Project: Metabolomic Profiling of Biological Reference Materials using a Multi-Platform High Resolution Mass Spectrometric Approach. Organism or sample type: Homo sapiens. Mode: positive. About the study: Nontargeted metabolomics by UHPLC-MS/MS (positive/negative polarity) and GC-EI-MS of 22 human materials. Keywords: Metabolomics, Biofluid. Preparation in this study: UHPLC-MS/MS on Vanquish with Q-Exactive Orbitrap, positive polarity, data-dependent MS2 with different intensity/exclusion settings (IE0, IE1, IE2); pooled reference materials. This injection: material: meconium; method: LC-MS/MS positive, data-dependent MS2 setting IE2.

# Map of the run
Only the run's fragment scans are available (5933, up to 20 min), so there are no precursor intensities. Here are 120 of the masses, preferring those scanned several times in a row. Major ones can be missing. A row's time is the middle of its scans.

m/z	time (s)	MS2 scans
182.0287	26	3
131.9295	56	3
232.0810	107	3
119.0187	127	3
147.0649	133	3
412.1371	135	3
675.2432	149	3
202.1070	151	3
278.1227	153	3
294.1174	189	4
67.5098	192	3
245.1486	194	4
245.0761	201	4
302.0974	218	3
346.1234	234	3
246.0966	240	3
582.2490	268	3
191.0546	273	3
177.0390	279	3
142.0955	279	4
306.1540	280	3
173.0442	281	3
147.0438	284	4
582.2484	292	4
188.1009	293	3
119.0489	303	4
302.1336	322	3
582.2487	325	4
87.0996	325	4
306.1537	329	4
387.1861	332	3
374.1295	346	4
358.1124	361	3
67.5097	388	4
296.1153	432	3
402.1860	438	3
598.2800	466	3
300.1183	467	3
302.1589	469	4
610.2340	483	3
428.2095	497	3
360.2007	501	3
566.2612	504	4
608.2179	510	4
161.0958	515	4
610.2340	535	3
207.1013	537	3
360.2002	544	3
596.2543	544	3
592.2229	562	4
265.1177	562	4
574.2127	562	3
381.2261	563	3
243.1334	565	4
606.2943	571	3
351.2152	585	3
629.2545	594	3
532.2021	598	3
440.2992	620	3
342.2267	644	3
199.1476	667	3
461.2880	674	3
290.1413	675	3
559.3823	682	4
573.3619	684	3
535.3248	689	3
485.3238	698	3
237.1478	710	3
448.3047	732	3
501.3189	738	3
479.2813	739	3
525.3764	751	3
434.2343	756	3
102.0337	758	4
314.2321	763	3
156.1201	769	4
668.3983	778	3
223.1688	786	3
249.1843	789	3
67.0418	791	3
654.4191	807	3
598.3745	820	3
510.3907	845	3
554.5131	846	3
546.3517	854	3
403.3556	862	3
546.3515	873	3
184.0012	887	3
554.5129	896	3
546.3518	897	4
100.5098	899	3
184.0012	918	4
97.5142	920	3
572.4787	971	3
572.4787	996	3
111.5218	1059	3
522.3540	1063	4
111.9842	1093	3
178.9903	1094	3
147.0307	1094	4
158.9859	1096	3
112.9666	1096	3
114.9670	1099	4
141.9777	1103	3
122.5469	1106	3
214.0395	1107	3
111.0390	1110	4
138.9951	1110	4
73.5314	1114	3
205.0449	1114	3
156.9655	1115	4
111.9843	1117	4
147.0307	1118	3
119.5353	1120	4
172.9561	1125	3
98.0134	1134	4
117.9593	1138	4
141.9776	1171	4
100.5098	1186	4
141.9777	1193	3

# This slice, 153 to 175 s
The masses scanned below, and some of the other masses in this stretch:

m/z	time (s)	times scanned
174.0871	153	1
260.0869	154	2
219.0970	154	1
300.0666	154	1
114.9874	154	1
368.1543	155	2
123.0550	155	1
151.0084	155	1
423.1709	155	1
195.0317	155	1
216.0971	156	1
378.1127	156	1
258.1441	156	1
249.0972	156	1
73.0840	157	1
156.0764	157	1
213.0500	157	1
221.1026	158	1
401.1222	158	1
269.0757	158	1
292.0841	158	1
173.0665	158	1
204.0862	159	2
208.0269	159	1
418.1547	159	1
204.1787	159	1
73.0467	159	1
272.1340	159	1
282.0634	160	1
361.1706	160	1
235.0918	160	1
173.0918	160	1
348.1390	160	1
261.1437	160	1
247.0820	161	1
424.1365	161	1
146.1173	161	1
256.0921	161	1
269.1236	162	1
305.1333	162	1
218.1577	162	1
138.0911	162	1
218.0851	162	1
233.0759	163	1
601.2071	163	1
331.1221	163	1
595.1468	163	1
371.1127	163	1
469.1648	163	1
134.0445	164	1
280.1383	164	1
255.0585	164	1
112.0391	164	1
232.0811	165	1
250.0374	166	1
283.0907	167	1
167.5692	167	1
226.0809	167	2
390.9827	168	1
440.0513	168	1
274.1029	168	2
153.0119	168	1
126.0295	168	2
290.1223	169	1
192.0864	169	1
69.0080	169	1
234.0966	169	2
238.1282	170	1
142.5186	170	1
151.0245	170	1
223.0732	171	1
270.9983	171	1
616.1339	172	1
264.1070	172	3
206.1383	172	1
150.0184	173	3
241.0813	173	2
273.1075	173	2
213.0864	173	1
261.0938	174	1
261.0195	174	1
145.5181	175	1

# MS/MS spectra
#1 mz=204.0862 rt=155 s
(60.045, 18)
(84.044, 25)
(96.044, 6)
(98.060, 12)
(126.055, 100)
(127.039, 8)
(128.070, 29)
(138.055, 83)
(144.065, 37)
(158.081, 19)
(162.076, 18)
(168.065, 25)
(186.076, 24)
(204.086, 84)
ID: Composition C8H14NO5+; not identified further. (p = 1.00) Class: Organooxygen compounds.

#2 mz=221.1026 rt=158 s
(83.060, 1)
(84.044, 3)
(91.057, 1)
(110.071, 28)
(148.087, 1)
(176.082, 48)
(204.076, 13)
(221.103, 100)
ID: Composition C10H13N4O2+; not identified further. (p = 1.00)

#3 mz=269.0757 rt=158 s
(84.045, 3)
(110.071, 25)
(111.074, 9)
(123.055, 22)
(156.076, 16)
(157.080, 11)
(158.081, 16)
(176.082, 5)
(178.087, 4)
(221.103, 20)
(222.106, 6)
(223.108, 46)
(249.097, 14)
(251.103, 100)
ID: Small ions: 158.081 C7H12NO3+, 123.055 C6H7N2O+, 110.071 C5H8N3+. Possible markers: 110.071 (histidine immonium).

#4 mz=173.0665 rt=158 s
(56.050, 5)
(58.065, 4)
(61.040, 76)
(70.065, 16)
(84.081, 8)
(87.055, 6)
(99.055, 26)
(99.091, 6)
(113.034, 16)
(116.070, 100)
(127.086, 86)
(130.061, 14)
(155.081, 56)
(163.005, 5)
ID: Losses from the precursor: HNCO to 130.061. Small ions: 116.070 C5H10NO2+, 113.034 C4H5N2O2+, 99.055 C4H7N2O+, 87.055 C3H7N2O+.

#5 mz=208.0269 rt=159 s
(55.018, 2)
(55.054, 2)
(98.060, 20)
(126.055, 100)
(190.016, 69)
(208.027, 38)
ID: Composition C6H10NO5S+; not identified further. May be an in-source fragment. (p = 1.00)

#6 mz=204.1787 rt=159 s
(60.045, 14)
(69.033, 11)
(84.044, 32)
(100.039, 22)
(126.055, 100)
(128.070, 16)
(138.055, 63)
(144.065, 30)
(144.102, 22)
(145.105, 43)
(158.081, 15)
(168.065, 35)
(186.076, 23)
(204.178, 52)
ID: Losses from the precursor: C3H9N to 145.105. Ion formula probably C10H23N2O2+. The selected precursor is its M+1 isotope peak.

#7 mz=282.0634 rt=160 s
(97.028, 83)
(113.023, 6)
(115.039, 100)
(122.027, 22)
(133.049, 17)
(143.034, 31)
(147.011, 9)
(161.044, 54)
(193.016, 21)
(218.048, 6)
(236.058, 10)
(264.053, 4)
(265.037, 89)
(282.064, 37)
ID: C9H16NO7S+; most likely C9H15NO7S as [M+H]+. No structure assigned. (p = 0.95) Class: Carboxylic acids and derivatives.

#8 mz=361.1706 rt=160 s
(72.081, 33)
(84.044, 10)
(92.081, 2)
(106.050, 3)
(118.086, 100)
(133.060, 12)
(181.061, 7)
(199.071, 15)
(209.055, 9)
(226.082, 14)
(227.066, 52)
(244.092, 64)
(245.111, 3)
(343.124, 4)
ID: C14H25N4O7+; most likely C14H24N4O7 as [M+H]+. No structure assigned. (p = 0.98)

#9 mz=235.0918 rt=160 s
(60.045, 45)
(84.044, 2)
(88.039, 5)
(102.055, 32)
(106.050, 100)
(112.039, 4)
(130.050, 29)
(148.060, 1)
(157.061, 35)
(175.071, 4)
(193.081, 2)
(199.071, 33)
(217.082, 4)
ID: C8H15N2O6+; most likely C8H14N2O6 as [M+H]+. No structure assigned. (p = 1.00).
Candidates for C8H14N2O6 [M+H]+, with the chance of each:
  CC(=O)NC(CO)C(=O)NC(CO)C(=O)O (in silico): 13%
  other: 87%

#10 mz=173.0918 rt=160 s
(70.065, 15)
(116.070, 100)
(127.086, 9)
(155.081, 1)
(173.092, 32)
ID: [M+H]+ of C7H12N2O3: Glycyl-L-proline, NCC(=O)N1CCCC1C(=O)O, or an isomer much like it. (p = 0.90)

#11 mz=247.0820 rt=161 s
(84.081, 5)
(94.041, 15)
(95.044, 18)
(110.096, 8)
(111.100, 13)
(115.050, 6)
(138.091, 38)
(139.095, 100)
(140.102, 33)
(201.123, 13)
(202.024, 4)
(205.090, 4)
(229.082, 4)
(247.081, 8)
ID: Unknown.

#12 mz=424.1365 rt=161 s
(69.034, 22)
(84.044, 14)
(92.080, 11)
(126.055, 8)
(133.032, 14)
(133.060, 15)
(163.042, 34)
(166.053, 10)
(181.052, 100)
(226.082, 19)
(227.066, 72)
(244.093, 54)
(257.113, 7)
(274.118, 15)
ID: Small ions: 126.055 C6H8NO2+, 84.044 C4H6NO+, 69.034 C4H5O+.

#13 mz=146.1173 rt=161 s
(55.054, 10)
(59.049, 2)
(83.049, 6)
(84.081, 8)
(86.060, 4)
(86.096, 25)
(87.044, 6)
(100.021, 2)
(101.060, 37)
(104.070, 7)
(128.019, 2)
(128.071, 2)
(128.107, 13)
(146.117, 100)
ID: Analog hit: 5-aminopentanoate | NCCCCC(=O)O | [M+H]+ | delta +28.0313 | +C2H4. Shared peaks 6, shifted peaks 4. Formula C7H15NO2, [M+H]+. The link is tentative.

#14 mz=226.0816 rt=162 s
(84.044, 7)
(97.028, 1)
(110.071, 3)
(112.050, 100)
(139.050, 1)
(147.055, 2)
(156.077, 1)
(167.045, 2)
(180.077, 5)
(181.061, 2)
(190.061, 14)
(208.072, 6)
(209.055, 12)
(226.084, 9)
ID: Composition C9H12N3O4+; not identified further. (p = 1.00)

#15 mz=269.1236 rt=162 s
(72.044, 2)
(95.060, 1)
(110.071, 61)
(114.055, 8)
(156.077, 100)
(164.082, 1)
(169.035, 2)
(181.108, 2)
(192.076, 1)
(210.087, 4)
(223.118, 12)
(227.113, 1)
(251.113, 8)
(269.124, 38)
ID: C11H16N4O4, seen as [M+H]+. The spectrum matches N-Acetyl-L-carnosine, CC(=O)NCCC(=O)NC(Cc1cnc[nH]1)C(=O)O (MSI level 2). Isomers are not excluded.

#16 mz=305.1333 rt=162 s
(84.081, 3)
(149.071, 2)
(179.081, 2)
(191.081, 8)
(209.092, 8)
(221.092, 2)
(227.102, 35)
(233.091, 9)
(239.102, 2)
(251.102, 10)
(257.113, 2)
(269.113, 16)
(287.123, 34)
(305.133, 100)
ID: Losses from the precursor: H2O to 287.123, 2 H2O to 269.113, 3 H2O to 251.102. [M+H]+ of C12H20N2O7; probably Deoxyfructosazine, OCC(O)C(O)Cc1cnc(C(O)C(O)C(O)CO)cn1 or a near isomer. (p = 0.74).
Candidates for C12H20N2O7 [M+H]+, with the chance of each:
  Deoxyfructosazine, OCC(O)C(O)Cc1cnc(C(O)C(O)C(O)CO)cn1: 11%
  OCC(O)C(O)Cc1cncc(C(O)C(O)C(O)CO)n1: 11%
  other: 78%

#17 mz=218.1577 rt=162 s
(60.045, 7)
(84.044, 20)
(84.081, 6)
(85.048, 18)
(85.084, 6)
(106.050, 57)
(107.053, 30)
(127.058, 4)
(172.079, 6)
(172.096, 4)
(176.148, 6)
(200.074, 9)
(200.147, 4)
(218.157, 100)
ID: Losses from the precursor: C2H2O to 176.148. Small ions: 84.081 C5H10N+, 60.045 C2H6NO+.

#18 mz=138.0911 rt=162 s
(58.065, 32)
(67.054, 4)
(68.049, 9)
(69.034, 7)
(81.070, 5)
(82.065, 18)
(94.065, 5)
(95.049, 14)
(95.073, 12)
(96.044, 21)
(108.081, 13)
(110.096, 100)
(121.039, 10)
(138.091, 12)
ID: Composition C8H12NO+; not identified further. (p = 1.00)

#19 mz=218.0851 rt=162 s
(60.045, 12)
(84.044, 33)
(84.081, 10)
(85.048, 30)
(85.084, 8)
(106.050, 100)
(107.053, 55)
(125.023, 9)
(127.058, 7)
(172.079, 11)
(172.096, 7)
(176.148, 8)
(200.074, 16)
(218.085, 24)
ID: Losses from the precursor: H2O to 200.074, CH2O2 to 172.079. C8H13N2O5+; most likely C8H12N2O5 as [M+H]+. No structure assigned. The selected precursor is its M+1 isotope peak. (p = 0.81)

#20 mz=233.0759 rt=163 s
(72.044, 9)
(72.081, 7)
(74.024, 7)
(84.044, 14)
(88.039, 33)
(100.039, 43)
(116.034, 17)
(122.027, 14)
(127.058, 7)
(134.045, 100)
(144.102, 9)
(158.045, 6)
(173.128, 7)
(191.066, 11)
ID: Losses from the precursor: C2H2O to 191.066. C8H13N2O6+; most likely C8H12N2O6 as [M+H]+. No structure assigned. (p = 0.87). Class: Carboxylic acids and derivatives.
Candidates for C8H12N2O6 [M+H]+, with the chance of each:
  2-[(2-acetamidoacetyl)amino]butanedioic acid, CC(=O)NCC(=O)NC(CC(=O)O)C(=O)O: 33%
  NC(=O)CCC(=O)NC(CC(=O)O)C(=O)O (in silico): 4%
  other: 63%

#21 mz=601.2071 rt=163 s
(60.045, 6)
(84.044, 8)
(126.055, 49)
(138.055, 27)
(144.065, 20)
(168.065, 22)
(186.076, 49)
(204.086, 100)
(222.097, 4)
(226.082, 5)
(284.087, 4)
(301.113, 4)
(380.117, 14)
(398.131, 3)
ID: [M+H]+ of C22H36N2O17; a weak lead is beta-GlcpNAc-(1->4)-GlcpA-(1->3)-GlcpNAc, CC(=O)NC1C(OC2C(C(=O)O)OC(OC3C(O)C(CO)OC(O)C3NC(C)=O)C(O)C2O)OC(CO)C(O)C1O or something close to it. (p = 0.52)

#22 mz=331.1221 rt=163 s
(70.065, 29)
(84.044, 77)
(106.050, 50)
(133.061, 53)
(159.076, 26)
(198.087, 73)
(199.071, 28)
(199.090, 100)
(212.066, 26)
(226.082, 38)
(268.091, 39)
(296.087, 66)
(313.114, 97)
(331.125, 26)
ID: Small ions: 159.076 C6H11N2O3+, 106.050 C3H8NO3+, 84.044 C4H6NO+, 70.065 C4H8N+. Possible markers: 84.044 (glutamate or glutamine fragment), 70.065 (proline immonium).

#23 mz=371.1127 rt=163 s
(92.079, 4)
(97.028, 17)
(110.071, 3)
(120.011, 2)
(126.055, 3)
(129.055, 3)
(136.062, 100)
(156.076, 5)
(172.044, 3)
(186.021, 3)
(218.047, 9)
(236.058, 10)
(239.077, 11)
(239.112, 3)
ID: Tentatively s-adenosyl-l-cysteine, Nc1ncnc2c1ncn2C1OC(CSCC(N)C(=O)O)C(O)C1O (C13H18N6O5S, [M+H]+). (p = 0.70). Class: 5'-deoxyribonucleosides.
Candidates for C13H18N6O5S [M+H]+, with the chance of each:
  s-adenosyl-l-cysteine, Nc1ncnc2c1ncn2C1OC(CSCC(N)C(=O)O)C(O)C1O: 70%
  other: 30%

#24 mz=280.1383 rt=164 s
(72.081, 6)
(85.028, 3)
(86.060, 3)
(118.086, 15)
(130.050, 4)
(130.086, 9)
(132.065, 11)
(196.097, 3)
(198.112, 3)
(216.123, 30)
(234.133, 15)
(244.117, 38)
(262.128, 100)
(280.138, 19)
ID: C11H22NO7+; most likely C11H21NO7 as [M+H]+. No structure assigned. (p = 0.96).
Candidates for C11H21NO7 [M+H]+, with the chance of each:
  N-(1-Deoxy-1-fructosyl)valine, CC(C)C(NCC1(O)OC(CO)C(O)C1O)C(=O)O: 15%
  CC(C)C(NCC(=O)C(O)C(O)C(O)CO)C(=O)O: 8%
  N-(1-deoxy-fructopyranos-1-yl)-valine betaine, CC(C)C(NCC1(O)OCC(O)C(O)C1O)C(=O)O: 7%
  other: 70%

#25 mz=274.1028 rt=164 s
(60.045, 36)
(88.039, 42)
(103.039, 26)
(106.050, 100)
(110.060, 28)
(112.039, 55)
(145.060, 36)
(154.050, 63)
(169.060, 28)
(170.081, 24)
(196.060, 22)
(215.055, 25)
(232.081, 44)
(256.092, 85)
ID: C10H16N3O6+; most likely C10H15N3O6 as [M+H]+. No structure assigned. (p = 0.95).
Candidates for C10H15N3O6 [M+H]+, with the chance of each:
  O=C(CNC(=O)C1CCC(=O)N1)NC(CO)C(=O)O (in silico): 5%
  C=CC(=O)NCC(=O)NCC(=O)NC(CO)C(=O)O: 5%
  other: 90%

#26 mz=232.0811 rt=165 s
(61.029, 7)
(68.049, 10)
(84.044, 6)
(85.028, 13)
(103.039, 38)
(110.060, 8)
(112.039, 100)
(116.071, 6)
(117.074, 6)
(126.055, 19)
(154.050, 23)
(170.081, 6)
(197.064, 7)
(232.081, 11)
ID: Composition C9H14NO6+; not identified further. (p = 1.00)

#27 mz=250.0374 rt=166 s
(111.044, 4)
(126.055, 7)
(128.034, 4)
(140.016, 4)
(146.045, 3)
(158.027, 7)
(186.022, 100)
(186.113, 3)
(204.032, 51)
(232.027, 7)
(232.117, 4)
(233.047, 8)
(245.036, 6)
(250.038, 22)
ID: C8H12NO6S+; most likely C8H11NO6S as [M+H]+. No structure assigned. (p = 0.83).
Candidates for C8H11NO6S [M+H]+, with the chance of each:
  2-(2-carboxyethyl)-1,3-thiazolidine-2,4-dicarboxylic acid, O=C(O)CCC1(C(=O)O)NC(C(=O)O)CS1: 37%
  other: 63%

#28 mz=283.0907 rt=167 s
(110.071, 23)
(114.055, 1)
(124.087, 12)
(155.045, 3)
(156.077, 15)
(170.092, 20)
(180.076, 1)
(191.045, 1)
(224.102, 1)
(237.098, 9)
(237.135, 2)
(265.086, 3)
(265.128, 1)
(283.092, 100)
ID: Small ions: 155.045 C6H7N2O3+, 124.087 C6H10N3+, 110.071 C5H8N3+. Possible markers: 110.071 (histidine immonium).

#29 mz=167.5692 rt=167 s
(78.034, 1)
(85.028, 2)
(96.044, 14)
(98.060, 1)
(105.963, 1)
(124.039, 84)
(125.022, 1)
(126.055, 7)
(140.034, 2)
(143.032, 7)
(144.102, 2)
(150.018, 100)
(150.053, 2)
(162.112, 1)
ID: Unassigned.

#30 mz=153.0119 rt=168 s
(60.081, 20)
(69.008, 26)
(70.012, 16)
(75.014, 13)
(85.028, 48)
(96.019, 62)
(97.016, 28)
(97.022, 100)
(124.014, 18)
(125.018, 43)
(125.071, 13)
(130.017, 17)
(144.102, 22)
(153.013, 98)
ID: Losses from the precursor: CO to 125.018. Ion formula probably C5H2N3O3+. The selected precursor is its M+1 isotope peak.

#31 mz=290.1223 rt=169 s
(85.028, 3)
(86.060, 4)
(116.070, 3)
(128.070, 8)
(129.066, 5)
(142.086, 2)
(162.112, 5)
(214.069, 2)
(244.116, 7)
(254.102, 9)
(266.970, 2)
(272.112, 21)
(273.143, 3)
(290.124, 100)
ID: Losses from the precursor: H2O to 272.112, 2 H2O to 254.102, CH2O2 to 244.116, C6H10O5 to 128.070. Ion formula probably C12H20NO7+. (p = 0.79)

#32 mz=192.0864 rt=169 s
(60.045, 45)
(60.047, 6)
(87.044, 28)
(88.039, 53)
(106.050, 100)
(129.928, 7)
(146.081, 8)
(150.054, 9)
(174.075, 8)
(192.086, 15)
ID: C7H14NO5+; most likely C7H13NO5 as [M+H]+. No structure assigned. (p = 1.00).
Candidates for C7H13NO5 [M+H]+, with the chance of each:
  O=C(CCCO)NC(CO)C(=O)O (in silico): 13%
  2-amino-3-[(3R)-3-hydroxybutanoyl]oxypropanoic acid, CC(O)CC(=O)OCC(N)C(=O)O: 5%
  other: 82%

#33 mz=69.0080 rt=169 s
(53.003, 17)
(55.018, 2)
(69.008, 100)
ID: Ion formula probably C2HN2O+. May be an in-source fragment.

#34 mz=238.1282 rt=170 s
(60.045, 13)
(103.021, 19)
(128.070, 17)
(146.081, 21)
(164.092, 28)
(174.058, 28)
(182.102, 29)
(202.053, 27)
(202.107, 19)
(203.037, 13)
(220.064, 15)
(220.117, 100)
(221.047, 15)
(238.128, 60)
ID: Losses from the precursor: H2O to 220.117, 2 H2O to 202.107. Ion formula probably C9H20NO6+. (p = 0.84)

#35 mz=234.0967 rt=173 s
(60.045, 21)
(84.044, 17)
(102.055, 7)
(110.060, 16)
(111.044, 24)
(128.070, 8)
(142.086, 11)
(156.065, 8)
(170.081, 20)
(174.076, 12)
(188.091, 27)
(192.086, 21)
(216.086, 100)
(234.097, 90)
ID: Losses from the precursor: H2O to 216.086, C2H2O to 192.086, CH2O2 to 188.091, CH2O2 + H2O to 170.081. C9H16NO6+; most likely C9H15NO6 as [M+H]+. No structure assigned. (p = 0.84)

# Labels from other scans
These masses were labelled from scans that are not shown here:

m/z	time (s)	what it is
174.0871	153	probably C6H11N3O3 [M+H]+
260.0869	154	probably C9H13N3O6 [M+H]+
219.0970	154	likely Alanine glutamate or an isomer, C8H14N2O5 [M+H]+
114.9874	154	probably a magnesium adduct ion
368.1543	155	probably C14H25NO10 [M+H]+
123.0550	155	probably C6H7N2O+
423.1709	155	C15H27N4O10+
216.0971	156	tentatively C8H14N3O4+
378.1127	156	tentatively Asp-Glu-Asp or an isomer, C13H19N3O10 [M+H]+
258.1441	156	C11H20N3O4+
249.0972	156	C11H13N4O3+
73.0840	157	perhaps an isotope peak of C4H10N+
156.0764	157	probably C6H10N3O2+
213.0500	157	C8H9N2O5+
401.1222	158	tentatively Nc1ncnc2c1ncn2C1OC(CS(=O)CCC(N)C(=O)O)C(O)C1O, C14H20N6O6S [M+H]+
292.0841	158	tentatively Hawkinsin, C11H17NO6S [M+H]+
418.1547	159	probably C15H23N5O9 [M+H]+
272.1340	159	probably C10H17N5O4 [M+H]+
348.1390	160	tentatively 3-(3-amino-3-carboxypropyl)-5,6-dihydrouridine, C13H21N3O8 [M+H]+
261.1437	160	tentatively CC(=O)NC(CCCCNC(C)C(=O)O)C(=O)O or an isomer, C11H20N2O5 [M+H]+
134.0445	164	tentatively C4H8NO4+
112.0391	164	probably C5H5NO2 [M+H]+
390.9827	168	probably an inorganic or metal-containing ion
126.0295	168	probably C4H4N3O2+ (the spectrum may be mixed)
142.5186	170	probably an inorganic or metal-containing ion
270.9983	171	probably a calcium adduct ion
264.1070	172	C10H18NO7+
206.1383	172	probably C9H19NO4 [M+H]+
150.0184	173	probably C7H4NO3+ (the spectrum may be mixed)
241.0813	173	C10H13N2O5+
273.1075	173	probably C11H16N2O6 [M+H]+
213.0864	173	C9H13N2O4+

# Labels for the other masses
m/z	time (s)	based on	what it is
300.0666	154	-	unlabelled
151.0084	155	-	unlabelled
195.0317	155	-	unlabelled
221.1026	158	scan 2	C10H13N4O2+
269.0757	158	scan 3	unlabelled
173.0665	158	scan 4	unlabelled
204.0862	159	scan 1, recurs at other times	C8H14NO5+ (perhaps background, or a peak's tail)
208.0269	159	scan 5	C6H10NO5S+
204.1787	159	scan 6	perhaps an isotope peak of C10H23N2O2+
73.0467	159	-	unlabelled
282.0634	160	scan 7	probably C9H15NO7S [M+H]+
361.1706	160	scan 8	probably C14H24N4O7 [M+H]+
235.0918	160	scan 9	probably C8H14N2O6 [M+H]+
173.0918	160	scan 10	Glycyl-L-proline or an isomer, C7H12N2O3 [M+H]+
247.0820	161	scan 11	unlabelled
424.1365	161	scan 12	unlabelled
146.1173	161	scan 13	probably C7H15NO2 [M+H]+
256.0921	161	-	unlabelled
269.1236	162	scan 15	putatively N-Acetyl-L-carnosine, C11H16N4O4 [M+H]+
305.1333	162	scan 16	likely Deoxyfructosazine or an isomer, C12H20N2O7 [M+H]+
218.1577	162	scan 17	unlabelled
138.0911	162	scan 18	C8H12NO+
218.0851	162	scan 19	perhaps an isotope peak of C8H13N2O5+
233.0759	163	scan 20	probably C8H12N2O6 [M+H]+
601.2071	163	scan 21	tentatively beta-GlcpNAc-(1->4)-GlcpA-(1->3)-GlcpNAc or an isomer, C22H36N2O17 [M+H]+
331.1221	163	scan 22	unlabelled
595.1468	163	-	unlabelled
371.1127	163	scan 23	tentatively s-adenosyl-l-cysteine, C13H18N6O5S [M+H]+
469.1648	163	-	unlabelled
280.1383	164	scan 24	probably C11H21NO7 [M+H]+
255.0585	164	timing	probably [M+Na]+ of the molecule that gives 233.0759 (C8H12N2O6)
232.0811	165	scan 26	C9H14NO6+
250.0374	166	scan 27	probably C8H11NO6S [M+H]+
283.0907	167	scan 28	unlabelled
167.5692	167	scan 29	unlabelled
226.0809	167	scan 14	C9H12N3O4+
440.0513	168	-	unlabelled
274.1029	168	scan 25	probably C10H15N3O6 [M+H]+
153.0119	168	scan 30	perhaps an isotope peak of C5H2N3O3+
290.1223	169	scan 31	tentatively C12H20NO7+
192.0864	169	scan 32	probably C7H13NO5 [M+H]+
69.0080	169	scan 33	tentatively C2HN2O+
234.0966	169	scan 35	probably C9H15NO6 [M+H]+
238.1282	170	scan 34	tentatively C9H20NO6+
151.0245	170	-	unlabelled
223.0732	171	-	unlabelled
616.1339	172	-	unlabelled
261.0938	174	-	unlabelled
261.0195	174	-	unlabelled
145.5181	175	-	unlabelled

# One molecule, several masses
- At 163 s, 2 masses probably come from one molecule, C8H12N2O6: 233.0759 [M+H]+ and 255.0585 [M+Na]+.